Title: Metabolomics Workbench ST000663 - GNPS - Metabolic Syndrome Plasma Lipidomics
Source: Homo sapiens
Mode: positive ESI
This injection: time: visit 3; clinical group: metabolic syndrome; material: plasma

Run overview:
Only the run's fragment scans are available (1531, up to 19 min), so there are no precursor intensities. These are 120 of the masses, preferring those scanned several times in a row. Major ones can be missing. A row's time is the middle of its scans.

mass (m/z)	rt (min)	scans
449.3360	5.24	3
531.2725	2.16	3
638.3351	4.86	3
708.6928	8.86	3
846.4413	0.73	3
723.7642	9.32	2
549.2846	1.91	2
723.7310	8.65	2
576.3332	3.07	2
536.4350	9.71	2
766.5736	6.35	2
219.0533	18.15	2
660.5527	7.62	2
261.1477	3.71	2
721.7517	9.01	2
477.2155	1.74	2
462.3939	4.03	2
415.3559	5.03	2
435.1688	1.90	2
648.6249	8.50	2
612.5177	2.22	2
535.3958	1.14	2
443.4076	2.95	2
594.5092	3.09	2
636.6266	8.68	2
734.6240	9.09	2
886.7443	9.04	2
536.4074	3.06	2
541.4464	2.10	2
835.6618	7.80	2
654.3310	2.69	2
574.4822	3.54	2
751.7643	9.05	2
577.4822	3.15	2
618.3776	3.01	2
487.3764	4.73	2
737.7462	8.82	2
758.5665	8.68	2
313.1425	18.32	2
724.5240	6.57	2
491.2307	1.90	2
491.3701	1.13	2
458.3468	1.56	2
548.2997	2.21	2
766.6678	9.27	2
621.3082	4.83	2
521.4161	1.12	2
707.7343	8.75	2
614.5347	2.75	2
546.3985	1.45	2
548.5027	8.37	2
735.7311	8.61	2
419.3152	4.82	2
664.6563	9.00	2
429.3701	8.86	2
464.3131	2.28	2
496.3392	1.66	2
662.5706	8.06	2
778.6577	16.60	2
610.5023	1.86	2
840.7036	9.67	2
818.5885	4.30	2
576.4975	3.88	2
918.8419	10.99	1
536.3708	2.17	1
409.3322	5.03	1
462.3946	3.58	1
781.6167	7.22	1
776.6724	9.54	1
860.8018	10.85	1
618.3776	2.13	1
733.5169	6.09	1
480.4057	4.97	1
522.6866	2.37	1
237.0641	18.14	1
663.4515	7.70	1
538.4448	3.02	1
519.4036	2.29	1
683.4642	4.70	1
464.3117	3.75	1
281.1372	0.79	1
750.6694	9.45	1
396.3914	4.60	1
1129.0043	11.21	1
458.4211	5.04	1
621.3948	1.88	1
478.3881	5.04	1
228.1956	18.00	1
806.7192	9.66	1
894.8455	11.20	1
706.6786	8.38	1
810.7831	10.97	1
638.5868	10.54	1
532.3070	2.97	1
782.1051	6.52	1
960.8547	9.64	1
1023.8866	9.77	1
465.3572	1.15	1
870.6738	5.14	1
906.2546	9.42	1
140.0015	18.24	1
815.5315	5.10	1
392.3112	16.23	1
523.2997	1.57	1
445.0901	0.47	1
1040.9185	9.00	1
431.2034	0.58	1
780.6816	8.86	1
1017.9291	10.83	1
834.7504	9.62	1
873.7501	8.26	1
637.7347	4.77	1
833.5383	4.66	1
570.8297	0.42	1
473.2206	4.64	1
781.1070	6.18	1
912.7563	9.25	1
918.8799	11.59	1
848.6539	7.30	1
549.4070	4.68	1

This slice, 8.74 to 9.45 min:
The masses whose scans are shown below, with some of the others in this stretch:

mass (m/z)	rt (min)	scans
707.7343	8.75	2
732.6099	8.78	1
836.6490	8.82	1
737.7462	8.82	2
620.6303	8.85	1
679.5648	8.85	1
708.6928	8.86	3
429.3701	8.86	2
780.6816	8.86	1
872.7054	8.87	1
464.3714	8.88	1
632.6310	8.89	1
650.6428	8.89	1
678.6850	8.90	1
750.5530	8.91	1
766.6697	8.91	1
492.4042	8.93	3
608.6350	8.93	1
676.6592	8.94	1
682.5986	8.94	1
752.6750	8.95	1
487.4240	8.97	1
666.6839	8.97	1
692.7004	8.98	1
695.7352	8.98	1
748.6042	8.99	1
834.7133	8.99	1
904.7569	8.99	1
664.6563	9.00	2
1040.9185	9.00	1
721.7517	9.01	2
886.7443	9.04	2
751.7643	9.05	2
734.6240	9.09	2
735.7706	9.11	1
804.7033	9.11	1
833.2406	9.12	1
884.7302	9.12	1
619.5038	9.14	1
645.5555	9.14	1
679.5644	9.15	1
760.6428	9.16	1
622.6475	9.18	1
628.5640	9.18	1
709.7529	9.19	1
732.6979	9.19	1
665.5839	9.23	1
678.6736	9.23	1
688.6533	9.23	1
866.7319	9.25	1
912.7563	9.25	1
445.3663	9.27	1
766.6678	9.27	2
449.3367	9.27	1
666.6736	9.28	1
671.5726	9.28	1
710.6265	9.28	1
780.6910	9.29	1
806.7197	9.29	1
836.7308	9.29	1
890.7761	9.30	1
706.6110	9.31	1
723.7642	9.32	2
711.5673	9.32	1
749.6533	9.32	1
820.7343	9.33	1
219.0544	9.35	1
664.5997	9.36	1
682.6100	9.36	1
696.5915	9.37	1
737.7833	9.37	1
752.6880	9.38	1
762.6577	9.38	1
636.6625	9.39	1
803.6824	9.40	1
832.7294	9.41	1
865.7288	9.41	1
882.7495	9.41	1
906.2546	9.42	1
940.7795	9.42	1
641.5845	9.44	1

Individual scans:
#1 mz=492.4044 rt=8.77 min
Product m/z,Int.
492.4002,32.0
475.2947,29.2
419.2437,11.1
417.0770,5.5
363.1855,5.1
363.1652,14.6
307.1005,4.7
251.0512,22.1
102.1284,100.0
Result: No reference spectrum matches. Candidate ion formulas, none certain: C30H54NO4+ 0.22. By mass alone: 102.1284 C6H16N+.

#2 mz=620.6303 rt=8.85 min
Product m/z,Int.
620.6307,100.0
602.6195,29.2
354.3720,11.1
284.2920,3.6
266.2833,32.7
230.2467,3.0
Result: The ion is C41H82NO2+. Estimated probability 1.00. Class: Sphingolipids.
Annotated peaks:
230.2467: C14H32NO+
266.2833: C18H36N+
354.3720: C23H48NO+
602.6195: C41H80NO+ loss of H2O
620.6307: C41H82NO2+ (precursor)

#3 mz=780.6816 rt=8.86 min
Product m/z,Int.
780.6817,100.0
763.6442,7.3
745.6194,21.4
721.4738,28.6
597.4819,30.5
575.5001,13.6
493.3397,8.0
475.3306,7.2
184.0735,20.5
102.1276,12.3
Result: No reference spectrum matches. No formula scored well. By mass alone: 102.1276 C6H16N+.

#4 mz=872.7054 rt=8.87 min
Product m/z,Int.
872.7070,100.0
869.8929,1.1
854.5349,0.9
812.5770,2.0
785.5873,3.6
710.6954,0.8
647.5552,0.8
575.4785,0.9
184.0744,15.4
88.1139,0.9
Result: PC 42:1, C50H98NO8P, [M+H]+; phosphatidylcholine by its class-specific fragments.
Annotated peaks:
184.0744: C5H15NO4P+
575.4785: C33H68O5P+
872.7070: C50H99NO8P+ (precursor)

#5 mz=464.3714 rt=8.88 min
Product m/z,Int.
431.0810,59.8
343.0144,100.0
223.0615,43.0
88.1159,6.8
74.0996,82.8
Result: Tentative composition C28H50NO4+. A better scan would help confirm this. Some main peaks are unassigned, so the spectrum may be mixed.

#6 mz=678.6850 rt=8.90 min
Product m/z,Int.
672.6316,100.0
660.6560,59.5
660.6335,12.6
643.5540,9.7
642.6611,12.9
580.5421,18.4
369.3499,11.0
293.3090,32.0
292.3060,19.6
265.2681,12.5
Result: Reads as inorganic or metal-containing ion. Estimated probability 0.80.

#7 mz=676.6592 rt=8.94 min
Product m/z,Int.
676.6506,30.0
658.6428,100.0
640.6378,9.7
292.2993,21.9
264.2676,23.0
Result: The ion is C44H86NO3+.

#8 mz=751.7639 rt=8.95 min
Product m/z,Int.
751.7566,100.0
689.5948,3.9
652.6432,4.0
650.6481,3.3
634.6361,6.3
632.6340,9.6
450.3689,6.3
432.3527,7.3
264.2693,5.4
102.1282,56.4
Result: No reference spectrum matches. Candidate ion formulas, none certain: C48H99N2O3+ 0.24. By mass alone: 102.1282 C6H16N+.

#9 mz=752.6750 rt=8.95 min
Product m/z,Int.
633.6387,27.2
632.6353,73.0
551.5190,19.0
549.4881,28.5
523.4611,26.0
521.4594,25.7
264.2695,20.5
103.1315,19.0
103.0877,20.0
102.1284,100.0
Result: Tentative composition C46H90NO6+. Estimated probability 0.76. Class: Glycerolipids.
Annotated peaks:
264.2695: C18H34N+
521.4594: C33H61O4+
549.4881: C35H65O4+
632.6353: C42H82NO2+

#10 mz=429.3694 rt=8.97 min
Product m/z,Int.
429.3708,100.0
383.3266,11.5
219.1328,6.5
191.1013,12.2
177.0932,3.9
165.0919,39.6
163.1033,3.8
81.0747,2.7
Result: The ion is C29H49O2+. A better scan would help confirm this. Estimated probability 0.92.
Annotated peaks:
165.0919: C10H13O2+
429.3708: C29H49O2+ (precursor)
Candidates for C29H48O2 [M+H]+, with the chance of each:
0.24 CC(=CCCC(C)CCCC1(C)CCc2c(C)c(O)c(C)c(C)c2O1)CCCC(C)C
0.03 C=C(C)C(CCC(C)CCCC(C)C)CCC1(C)CCc2c(C)c(O)c(C)c(C)c2O1
0.03 Cc1c(C)c2c(c(C)c1O)CCC(C)(CCCC(C)CCCC(C)CCC1CC1C)O2
0.70 something else

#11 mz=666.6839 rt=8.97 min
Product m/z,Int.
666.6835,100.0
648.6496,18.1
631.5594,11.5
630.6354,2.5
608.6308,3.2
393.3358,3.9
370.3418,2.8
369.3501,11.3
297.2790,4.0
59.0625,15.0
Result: Reads as inorganic or metal-containing ion. A better scan would help confirm this. Estimated probability 0.78.

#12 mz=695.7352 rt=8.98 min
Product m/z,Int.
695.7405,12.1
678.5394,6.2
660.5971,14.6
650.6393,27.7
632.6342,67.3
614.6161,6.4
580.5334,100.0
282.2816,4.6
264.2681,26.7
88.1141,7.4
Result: Reads as inorganic or metal-containing ion. Estimated probability 0.80.

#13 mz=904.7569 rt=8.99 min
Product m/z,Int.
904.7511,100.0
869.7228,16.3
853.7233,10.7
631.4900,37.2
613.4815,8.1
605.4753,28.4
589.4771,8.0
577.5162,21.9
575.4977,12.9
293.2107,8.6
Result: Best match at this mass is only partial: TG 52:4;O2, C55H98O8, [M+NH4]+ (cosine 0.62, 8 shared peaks). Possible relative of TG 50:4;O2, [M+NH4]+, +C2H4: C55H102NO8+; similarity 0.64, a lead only. No formula scored well. Precursor loses H2O + NH3 to 869.7228.

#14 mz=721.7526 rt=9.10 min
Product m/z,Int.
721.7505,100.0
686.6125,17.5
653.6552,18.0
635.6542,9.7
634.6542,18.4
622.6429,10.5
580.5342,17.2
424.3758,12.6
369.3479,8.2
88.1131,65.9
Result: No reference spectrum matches. Candidate ion formulas, none certain: C47H97N2O2+ 0.11. By mass alone: 88.1131 C5H14N+.

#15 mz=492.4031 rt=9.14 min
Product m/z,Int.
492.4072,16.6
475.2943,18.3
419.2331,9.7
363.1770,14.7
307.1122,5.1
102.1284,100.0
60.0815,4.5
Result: Tentative composition C30H54NO4+. A better scan would help confirm this. Estimated probability 0.80.

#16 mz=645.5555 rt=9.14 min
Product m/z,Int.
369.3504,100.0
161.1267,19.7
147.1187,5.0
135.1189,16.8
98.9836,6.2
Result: Likely the lipid CE 18:4 (C45H72O2, [M+H]+). Estimated probability 0.81.
Annotated peaks:
369.3504: C27H45+

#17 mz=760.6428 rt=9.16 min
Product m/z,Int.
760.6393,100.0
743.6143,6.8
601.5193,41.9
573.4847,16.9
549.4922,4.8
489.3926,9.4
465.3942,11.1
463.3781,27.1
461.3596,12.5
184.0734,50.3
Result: triacylglycerol; TG 44:4; C47H82O6; [M+NH4]+.
Annotated peaks:
461.3596: C29H49O4+
463.3781: C29H51O4+
465.3942: C29H53O4+
489.3926: C31H53O4+
549.4922: C35H65O4+
573.4847: C37H65O4+
601.5193: C39H69O4+
743.6143: C47H83O6+ loss of NH3
760.6393: C47H86NO6+ (precursor)

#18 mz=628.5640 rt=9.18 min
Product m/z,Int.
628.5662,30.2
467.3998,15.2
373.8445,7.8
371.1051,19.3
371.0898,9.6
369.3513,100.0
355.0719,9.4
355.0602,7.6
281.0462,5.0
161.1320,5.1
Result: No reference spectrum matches. Candidate ion formulas, none certain: C41H74NO3+ 0.25.

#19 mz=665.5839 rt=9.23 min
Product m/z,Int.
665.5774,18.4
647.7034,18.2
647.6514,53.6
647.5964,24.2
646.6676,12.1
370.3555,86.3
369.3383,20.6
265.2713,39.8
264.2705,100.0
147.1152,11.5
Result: Tentative composition C45H77O3+. A better scan would help confirm this.

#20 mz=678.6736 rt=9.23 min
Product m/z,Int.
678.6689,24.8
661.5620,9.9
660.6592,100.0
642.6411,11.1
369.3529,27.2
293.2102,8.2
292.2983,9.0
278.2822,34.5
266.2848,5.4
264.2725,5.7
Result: Tentative composition C44H88NO3+. A better scan would help confirm this.

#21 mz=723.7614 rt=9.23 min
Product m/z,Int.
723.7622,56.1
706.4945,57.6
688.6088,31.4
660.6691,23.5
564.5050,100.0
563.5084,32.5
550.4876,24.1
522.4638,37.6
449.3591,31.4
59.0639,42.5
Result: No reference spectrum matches. No formula scored well.

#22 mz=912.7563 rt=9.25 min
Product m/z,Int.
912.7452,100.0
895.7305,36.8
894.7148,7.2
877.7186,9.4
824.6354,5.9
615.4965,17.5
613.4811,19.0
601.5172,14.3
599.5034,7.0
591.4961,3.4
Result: The ion is C57H102NO7+.

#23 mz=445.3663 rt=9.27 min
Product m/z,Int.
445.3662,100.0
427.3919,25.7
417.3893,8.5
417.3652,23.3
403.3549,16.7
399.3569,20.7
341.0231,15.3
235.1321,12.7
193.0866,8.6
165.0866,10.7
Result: Tentative composition C29H49O3+. A better scan would help confirm this.

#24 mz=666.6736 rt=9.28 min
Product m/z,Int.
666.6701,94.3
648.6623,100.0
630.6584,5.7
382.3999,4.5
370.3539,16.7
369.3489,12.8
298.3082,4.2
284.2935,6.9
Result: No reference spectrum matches. Candidate ion formulas, none certain: C43H88NO3+ 0.95. Top candidate: [M+H]+ of C43H87NO3. Assuming C43H88NO3+: fragment formulas: 648.6623 C43H86NO2+, 630.6584 C43H84NO+, 284.2935 C18H38NO+.

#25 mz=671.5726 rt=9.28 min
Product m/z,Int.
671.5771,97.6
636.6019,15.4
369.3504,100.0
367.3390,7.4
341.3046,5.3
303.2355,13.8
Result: Tentatively the lipid CE 20:5 (C47H74O2, [M+H]+). A better scan would help confirm this. Estimated probability 0.68.
Annotated peaks:
367.3390: C27H43+
369.3504: C27H45+
671.5771: C47H75O2+ (precursor)

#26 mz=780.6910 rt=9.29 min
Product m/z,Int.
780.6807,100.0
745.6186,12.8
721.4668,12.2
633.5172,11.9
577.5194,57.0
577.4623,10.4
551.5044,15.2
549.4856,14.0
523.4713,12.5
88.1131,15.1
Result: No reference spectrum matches. No formula scored well. By mass alone: 88.1131 C5H14N+.

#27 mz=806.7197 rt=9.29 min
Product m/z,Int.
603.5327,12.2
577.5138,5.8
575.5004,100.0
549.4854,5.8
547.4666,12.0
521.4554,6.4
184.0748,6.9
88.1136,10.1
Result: The ion is C50H96NO6+. Estimated probability 0.98. Class: Glycerolipids.
Annotated peaks:
184.0748: C12H10NO+
521.4554: C33H61O4+
549.4854: C35H65O4+
575.5004: C37H67O4+
603.5327: C39H71O4+

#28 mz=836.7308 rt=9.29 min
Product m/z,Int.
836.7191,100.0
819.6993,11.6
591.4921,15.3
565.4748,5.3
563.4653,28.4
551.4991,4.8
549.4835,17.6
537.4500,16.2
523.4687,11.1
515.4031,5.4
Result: Likely formula C51H94O7 ([M+NH4]+, ion C51H98NO7+).

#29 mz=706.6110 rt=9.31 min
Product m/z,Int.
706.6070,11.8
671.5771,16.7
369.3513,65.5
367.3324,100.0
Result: Tentative composition C47H80NO3+.

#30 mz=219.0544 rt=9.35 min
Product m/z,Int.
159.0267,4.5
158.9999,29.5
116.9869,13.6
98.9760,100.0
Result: Reads as metal adduct ion. Estimated probability 0.60.

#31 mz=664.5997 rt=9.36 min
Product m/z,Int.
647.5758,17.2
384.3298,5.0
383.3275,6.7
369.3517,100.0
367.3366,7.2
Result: [M+NH4]+ of CE 18:3, C45H74O2 (rule-based lipid annotation). The chain is known only by its carbons and double bonds.
Annotated peaks:
367.3366: C27H43+
369.3517: C27H45+
647.5758: C45H75O2+ loss of NH3

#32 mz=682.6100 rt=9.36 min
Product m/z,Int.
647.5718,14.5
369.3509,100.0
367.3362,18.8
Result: [M+NH4]+ of CE 18:2;O, C45H76O3. Estimated probability 0.96.
Annotated peaks:
367.3362: C27H43+
369.3509: C27H45+

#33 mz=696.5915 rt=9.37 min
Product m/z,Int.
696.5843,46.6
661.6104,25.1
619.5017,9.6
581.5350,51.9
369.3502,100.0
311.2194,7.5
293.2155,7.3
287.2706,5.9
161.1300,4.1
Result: Tentative composition C45H78NO4+. Estimated probability 0.62.
Annotated peaks:
369.3502: C27H45+

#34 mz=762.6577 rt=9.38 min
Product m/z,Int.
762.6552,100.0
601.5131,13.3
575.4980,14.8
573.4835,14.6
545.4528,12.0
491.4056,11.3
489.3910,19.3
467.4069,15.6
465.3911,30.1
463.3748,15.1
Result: [M+NH4]+ of TG 44:3, C47H84O6 (rule-based lipid annotation).
Annotated peaks:
465.3911: C29H53O4+
467.4069: C29H55O4+
489.3910: C31H53O4+
762.6552: C47H88NO6+ (precursor)

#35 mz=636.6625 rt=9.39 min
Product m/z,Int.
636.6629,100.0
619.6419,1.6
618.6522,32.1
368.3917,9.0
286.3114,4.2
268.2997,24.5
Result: The ion is C42H86NO2+. Estimated probability 1.00.
Annotated peaks:
268.2997: C18H38N+
286.3114: C18H40NO+
368.3917: C24H50NO+
618.6522: C42H84NO+ loss of H2O
619.6419: C42H83O2+ loss of NH3
636.6629: C42H86NO2+ (precursor)

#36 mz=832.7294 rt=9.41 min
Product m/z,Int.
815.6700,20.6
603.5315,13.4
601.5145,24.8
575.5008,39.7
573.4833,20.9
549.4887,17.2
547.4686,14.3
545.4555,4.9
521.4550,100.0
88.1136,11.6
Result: Likely formula C52H94O6 ([M+NH4]+, ion C52H98NO6+). Estimated probability 0.96.
Annotated peaks:
521.4550: C33H61O4+
545.4555: C35H61O4+
547.4686: C35H63O4+
549.4887: C35H65O4+
575.5008: C37H67O4+
603.5315: C39H71O4+

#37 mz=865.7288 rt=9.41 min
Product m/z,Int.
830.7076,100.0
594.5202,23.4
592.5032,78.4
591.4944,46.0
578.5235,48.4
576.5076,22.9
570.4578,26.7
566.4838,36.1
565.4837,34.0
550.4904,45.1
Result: Tentative composition C56H97O6+. Another ion of the same compound would help confirm this.

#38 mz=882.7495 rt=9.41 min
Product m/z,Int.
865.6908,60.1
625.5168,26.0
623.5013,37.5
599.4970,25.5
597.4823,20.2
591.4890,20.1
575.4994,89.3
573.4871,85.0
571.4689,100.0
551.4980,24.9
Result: The ion is C56H100NO6+. Estimated probability 0.92.
Annotated peaks:
571.4689: C37H63O4+
573.4871: C37H65O4+
591.4890: C36H65NO5+•
623.5013: C41H67O4+
625.5168: C41H69O4+

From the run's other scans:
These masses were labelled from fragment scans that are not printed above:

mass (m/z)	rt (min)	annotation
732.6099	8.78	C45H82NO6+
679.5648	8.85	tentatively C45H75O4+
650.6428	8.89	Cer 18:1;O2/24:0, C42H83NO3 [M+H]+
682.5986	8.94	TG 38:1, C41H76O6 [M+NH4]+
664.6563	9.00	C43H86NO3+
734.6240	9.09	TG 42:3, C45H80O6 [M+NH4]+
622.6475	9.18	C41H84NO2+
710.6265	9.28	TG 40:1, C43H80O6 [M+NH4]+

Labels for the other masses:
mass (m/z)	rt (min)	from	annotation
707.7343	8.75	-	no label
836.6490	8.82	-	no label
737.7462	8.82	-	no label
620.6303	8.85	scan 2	C41H82NO2+
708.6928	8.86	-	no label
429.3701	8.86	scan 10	probably C29H49O2+
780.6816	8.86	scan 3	no label
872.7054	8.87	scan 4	PC 42:1, C50H98NO8P [M+H]+
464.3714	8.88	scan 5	tentatively C28H50NO4+ (the spectrum may be mixed)
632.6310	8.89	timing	probably [M+H-H2O]+ of the molecule that gives 650.6428 (Cer 18:1;O2/24:0)
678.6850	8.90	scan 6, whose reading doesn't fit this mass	no label
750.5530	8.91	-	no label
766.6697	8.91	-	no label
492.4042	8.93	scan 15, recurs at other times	tentatively C30H54NO4+ (perhaps background, or a peak's tail)
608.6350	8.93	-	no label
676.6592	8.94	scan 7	probably C44H86NO3+
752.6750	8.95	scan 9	tentatively C46H90NO6+
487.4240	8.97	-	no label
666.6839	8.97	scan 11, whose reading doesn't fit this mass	no label
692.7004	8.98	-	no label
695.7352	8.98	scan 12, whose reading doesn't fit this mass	no label
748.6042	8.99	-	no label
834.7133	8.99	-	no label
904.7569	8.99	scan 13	no label
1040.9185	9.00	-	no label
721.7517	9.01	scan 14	no label
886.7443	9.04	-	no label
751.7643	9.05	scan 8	no label
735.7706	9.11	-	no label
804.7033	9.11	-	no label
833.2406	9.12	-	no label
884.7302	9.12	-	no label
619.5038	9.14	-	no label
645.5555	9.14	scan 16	likely CE 18:4, C45H72O2 [M+H]+
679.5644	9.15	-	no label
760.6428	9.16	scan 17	TG 44:4, C47H82O6 [M+NH4]+
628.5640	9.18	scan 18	no label
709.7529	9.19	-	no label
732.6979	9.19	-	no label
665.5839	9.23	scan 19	tentatively C45H77O3+
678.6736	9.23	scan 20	tentatively C44H88NO3+
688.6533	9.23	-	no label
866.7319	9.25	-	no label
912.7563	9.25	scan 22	probably C57H102NO7+
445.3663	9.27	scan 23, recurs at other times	tentatively C29H49O3+ (perhaps background, or a peak's tail)
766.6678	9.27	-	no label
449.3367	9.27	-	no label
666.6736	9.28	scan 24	no label
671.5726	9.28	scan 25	tentatively CE 20:5, C47H74O2 [M+H]+
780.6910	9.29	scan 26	no label
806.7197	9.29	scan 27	C50H96NO6+
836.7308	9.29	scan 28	probably C51H94O7 [M+NH4]+
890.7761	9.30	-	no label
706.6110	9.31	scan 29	tentatively C47H80NO3+
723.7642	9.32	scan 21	no label
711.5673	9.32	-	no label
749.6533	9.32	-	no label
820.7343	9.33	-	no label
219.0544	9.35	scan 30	probably a metal adduct ion
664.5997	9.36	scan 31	CE 18:3, C45H74O2 [M+NH4]+
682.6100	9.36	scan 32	CE 18:2;O, C45H76O3 [M+NH4]+
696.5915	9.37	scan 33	tentatively C45H78NO4+
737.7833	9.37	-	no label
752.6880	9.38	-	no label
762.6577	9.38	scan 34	TG 44:3, C47H84O6 [M+NH4]+
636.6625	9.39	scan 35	C42H86NO2+
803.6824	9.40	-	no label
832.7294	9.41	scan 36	probably C52H94O6 [M+NH4]+
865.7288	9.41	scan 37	tentatively C56H97O6+
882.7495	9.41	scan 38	C56H100NO6+
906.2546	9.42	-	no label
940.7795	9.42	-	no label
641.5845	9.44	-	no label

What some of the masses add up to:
- At 8.89 min, 2 masses probably come from one molecule, Cer 18:1;O2/24:0 (C42H83NO3): 650.6428 [M+H]+ and 632.6310 [M+H-H2O]+.